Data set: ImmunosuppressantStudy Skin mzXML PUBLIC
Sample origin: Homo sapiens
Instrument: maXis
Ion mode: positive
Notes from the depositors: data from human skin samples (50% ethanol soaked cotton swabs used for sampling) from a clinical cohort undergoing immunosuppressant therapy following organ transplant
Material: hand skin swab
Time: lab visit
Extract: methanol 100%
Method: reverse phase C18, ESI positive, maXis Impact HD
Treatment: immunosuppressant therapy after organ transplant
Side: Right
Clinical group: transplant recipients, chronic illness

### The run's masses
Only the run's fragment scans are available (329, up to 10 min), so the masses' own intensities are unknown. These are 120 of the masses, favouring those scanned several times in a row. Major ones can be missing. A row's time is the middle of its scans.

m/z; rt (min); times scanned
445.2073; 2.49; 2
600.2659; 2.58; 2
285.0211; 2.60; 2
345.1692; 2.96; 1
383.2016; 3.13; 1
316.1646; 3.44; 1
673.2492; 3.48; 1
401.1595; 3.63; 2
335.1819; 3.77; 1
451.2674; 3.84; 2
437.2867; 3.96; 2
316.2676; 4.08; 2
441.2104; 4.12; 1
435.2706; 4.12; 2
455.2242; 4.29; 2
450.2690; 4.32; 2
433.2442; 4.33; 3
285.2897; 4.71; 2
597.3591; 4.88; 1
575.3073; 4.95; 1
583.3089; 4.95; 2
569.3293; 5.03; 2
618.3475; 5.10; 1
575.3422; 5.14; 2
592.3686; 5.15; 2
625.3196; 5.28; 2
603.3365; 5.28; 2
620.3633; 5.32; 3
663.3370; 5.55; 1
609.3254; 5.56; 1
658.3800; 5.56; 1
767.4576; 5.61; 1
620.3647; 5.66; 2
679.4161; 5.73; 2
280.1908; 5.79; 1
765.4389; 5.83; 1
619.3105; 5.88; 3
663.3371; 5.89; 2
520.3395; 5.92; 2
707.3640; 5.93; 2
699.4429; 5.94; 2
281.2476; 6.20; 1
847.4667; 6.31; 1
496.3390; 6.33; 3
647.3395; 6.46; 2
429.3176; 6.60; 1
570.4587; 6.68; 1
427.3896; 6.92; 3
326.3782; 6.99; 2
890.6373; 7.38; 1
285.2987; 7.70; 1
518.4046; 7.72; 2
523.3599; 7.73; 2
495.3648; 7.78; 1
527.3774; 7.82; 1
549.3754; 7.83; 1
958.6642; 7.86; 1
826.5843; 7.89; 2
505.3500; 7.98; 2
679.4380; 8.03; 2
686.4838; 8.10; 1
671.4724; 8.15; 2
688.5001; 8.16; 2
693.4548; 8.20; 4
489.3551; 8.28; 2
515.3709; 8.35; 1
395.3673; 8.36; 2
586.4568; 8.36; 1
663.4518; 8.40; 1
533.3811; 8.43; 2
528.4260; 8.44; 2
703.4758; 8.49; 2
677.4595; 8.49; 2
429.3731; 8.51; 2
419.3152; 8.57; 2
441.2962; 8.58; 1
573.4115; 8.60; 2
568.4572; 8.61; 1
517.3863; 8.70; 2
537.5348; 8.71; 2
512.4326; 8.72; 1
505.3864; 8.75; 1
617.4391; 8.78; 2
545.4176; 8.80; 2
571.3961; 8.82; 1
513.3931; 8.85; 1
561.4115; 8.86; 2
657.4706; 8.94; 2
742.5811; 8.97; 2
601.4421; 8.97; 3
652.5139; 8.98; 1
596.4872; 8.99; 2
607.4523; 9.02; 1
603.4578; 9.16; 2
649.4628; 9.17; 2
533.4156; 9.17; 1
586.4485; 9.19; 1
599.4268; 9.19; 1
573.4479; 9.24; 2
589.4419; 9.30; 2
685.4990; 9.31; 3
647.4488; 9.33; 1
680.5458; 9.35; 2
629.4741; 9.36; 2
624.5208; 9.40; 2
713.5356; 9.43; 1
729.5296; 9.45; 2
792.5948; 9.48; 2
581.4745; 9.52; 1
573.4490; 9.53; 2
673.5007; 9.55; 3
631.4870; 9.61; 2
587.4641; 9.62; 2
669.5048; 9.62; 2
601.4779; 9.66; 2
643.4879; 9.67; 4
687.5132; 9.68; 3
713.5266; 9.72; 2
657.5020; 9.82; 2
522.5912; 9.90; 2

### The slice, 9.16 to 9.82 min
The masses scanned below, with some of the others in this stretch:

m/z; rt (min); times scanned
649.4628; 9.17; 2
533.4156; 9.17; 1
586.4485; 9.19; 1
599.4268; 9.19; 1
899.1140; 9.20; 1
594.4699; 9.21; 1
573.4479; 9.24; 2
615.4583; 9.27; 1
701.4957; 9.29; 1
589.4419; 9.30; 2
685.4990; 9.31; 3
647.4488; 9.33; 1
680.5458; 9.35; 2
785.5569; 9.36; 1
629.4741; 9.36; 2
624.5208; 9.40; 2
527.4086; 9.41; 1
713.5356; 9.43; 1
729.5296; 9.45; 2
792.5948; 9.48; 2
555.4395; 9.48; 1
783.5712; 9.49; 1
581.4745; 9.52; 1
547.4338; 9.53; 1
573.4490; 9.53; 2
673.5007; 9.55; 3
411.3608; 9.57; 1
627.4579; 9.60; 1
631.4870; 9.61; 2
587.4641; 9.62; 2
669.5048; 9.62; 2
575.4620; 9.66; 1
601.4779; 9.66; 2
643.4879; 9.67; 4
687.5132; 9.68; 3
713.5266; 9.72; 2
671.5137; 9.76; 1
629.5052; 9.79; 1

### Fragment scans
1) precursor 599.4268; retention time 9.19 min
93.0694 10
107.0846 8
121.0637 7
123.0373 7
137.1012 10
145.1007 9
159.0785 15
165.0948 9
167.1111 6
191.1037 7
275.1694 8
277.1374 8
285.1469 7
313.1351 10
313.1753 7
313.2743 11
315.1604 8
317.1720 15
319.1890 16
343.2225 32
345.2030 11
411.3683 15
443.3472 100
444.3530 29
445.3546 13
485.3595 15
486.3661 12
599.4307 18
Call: By mass alone: 145.1007 C11H13+, 93.0694 C7H9+. No confident formula. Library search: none.

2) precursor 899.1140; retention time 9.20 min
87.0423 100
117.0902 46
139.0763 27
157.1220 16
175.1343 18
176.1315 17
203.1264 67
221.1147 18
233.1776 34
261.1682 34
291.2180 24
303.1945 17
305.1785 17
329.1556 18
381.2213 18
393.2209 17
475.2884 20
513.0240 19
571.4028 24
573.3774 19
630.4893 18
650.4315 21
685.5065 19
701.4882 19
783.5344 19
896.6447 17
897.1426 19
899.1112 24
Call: By mass alone: 139.0763 C8H11O2+. No confident formula. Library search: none.

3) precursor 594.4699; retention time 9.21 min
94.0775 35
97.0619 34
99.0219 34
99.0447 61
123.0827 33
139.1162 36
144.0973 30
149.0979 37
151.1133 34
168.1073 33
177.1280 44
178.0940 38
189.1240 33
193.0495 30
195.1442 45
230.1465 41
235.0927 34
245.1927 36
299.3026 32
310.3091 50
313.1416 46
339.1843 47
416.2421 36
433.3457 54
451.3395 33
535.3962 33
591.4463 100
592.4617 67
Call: Mass differences fit C3H9N to 535.3962. By mass alone: 99.0447 C5H7O2+. No confident formula. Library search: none.

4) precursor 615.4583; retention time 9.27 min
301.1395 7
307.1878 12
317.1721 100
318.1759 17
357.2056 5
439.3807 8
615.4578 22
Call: Best ion formula, uncertain: C36H64NaO6+.
Ranked candidates for C36H64O6 [M+Na]+:
CCCCCCCCCCCC=CCCC(O)C(O)CCC(O)C1CCC(CCCCCCCC2=CC(C)OC2=O)O1, p=0.17
CCCCCCCCCCC(O)C1CCC(C2CCC(C(O)CCCCCCCCCCCC3=CC(C)OC3=O)O2)O1, p=0.09
calamistrin E, CCCCCCCCCC=CCCC(O)C1CCC(C(O)CCCCCCCCCC(O)CCC2=CC(C)OC2=O)O1, p=0.08
CCCCCCCCCCC(O)C1CCC(C2CCC(C(O)CCCCCCCCC(O)CC3=CC(C)OC3=O)C2)O1, p=0.06
other, p=0.60
Fragment ions:
301.1395: C16H22NaO4+
307.1878: C16H28NaO4+
317.1721: C17H26NaO4+
357.2056: C20H30NaO4+
439.3807: C27H51O4+
615.4578: C36H64NaO6+ precursor

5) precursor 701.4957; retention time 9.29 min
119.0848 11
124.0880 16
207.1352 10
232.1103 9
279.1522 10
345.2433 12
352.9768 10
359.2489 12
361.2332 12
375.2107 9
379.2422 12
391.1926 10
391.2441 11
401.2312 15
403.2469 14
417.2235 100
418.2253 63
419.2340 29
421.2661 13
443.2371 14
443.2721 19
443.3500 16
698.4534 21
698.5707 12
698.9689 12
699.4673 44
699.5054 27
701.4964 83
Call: By mass alone: 119.0848 C9H11+. No confident formula. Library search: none.

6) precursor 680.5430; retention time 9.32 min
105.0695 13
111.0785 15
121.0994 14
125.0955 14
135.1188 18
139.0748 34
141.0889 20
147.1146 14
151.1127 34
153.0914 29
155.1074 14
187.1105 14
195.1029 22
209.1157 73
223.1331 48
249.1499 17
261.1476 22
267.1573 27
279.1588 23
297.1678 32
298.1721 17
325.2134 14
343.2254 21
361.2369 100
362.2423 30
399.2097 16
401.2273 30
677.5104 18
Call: By mass alone: 155.1074 C9H15O2+, 151.1127 C10H15O+, 105.0695 C8H9+. No confident formula. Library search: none.

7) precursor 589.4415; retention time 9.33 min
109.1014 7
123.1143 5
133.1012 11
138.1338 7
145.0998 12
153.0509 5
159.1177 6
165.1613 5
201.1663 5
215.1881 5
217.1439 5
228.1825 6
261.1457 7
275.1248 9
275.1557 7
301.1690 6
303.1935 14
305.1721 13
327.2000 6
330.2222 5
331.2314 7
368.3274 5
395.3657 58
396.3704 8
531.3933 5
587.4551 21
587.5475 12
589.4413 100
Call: By mass alone: 159.1177 C12H15+, 133.1012 C10H13+, 109.1014 C8H13+. No confident formula. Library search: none.

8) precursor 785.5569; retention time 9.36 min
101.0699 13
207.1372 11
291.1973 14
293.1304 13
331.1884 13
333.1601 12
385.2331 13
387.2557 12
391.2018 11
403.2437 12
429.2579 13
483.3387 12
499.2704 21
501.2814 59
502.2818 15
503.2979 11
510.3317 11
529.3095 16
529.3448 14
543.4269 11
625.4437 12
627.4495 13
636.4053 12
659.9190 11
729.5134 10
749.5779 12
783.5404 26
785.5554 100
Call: Mass differences fit HCl to 749.5779. No confident formula. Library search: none.

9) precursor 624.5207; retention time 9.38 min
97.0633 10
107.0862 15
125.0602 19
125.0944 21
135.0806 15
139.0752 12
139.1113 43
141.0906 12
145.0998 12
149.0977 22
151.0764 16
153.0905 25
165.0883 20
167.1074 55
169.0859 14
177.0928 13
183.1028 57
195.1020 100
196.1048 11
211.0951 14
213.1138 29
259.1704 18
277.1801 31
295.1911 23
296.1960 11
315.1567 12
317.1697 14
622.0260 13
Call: Best ion formula, uncertain: C37H70NO6+.
Fragment ions:
107.0862: C8H11+
125.0602: C7H9O2+
135.0806: C9H11O+
139.0752: C8H11O2+
139.1113: C9H15O+
141.0906: C8H13O2+
151.0764: C9H11O2+
153.0905: C9H13O2+
167.1074: C10H15O2+
169.0859: C9H13O3+
183.1028: C10H15O3+
195.1020: C11H15O3+
213.1138: C14H15NO+•
259.1704: C17H23O2+
277.1801: C17H25O3+
295.1911: C17H27O4+

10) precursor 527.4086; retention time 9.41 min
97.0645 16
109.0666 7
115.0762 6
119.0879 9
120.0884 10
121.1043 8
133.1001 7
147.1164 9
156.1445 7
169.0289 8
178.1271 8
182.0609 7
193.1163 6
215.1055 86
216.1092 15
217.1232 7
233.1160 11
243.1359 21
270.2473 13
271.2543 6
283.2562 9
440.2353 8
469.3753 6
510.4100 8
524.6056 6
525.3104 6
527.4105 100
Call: Best ion formula, uncertain: C34H55O4+.
Fragment ions:
97.0645: C6H9O+
115.0762: C6H11O2+
147.1164: C11H15+
215.1055: C14H15O2+
217.1232: C14H17O2+
233.1160: C14H17O3+
527.4105: C34H55O4+ precursor

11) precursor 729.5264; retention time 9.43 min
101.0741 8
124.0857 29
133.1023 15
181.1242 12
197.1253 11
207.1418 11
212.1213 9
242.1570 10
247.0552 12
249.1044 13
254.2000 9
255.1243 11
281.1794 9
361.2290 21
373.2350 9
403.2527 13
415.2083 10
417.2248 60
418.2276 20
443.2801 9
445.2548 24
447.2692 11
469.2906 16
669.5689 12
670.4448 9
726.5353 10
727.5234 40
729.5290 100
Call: By mass alone: 133.1023 C10H13+. No confident formula. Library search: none.

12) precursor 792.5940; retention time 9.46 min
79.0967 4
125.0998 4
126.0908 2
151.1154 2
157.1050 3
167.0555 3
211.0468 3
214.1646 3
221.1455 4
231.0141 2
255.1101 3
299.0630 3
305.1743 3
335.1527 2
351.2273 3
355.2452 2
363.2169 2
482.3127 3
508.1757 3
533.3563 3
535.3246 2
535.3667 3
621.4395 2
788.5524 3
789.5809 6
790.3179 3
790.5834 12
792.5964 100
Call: Best ion formula, uncertain: C44H83NNaO9+. Another ion of the same compound would help confirm this.

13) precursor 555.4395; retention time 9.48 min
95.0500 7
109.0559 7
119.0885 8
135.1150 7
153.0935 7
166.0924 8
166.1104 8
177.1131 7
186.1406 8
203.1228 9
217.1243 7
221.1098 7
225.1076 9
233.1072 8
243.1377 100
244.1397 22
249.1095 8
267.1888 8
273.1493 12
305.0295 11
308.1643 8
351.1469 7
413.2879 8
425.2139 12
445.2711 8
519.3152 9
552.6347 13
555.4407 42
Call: Best ion formula, uncertain: C36H59O4+.
Fragment ions:
95.0500: C6H7O+
243.1377: C16H19O2+
273.1493: C17H21O3+
555.4407: C36H59O4+ precursor

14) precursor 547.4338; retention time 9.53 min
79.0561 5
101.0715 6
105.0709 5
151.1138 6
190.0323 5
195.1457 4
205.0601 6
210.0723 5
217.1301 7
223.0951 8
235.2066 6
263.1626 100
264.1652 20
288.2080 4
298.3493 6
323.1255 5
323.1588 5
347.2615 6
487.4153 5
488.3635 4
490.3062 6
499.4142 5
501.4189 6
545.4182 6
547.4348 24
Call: By mass alone: 105.0709 C8H9+, 101.0715 C4H9N2O+. No confident formula. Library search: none.

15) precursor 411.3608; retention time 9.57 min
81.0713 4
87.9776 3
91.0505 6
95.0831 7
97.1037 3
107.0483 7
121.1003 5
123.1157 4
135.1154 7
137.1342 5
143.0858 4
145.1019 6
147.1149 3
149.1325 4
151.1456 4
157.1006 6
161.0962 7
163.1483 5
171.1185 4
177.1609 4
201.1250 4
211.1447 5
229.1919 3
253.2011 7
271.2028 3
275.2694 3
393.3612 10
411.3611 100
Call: Best ion formula, uncertain: C29H47O+. This scan alone may not settle the call.

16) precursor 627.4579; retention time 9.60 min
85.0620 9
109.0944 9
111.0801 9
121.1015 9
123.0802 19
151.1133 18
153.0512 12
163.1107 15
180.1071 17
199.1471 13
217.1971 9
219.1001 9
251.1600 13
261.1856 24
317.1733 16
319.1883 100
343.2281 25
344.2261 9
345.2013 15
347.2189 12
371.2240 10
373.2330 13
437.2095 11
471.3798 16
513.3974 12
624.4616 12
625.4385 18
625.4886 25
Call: By mass alone: 121.1015 C9H13+. Formula candidates: C34H63N2O8+, score 0.18. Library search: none.

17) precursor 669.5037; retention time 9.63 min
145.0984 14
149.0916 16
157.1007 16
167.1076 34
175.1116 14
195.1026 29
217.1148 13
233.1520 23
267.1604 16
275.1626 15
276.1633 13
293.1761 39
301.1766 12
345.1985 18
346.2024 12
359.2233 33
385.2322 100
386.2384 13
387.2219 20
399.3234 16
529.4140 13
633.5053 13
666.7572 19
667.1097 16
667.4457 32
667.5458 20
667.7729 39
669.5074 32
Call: By mass alone: 167.1076 C10H15O2+, 157.1007 C12H13+, 149.0916 C5H13N2O3+. No confident formula. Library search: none.

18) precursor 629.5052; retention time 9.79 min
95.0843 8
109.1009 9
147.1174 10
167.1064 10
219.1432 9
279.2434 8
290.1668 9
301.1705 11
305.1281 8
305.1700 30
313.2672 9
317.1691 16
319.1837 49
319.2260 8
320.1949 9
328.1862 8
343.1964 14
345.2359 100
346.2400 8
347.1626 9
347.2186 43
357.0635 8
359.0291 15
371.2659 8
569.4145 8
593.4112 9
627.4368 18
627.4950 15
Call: By mass alone: 147.1174 C11H15+, 109.1009 C8H13+. No confident formula. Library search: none.

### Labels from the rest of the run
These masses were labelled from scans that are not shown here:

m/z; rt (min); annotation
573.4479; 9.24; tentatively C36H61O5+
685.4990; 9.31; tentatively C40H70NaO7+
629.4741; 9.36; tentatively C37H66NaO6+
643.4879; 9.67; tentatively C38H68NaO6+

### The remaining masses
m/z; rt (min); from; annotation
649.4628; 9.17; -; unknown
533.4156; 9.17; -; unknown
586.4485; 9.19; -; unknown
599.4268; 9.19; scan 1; unknown
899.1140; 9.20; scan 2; unknown
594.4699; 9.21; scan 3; unknown
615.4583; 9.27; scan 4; tentatively C36H64NaO6+
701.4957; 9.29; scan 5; unknown
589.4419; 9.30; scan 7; unknown
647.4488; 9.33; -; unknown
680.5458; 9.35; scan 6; unknown
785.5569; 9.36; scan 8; unknown
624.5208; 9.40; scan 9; tentatively C37H70NO6+
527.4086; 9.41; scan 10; tentatively C34H55O4+
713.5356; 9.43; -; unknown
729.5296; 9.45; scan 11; unknown
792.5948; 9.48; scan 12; tentatively C44H83NNaO9+
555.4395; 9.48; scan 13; tentatively C36H59O4+
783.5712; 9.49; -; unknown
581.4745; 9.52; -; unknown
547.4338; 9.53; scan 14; unknown
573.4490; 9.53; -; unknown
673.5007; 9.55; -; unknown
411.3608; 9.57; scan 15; tentatively C29H47O+
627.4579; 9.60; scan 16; unknown
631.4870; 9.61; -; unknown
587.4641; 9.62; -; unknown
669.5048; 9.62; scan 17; unknown
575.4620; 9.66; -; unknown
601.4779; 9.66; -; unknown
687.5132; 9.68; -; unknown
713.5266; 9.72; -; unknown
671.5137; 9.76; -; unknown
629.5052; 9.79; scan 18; unknown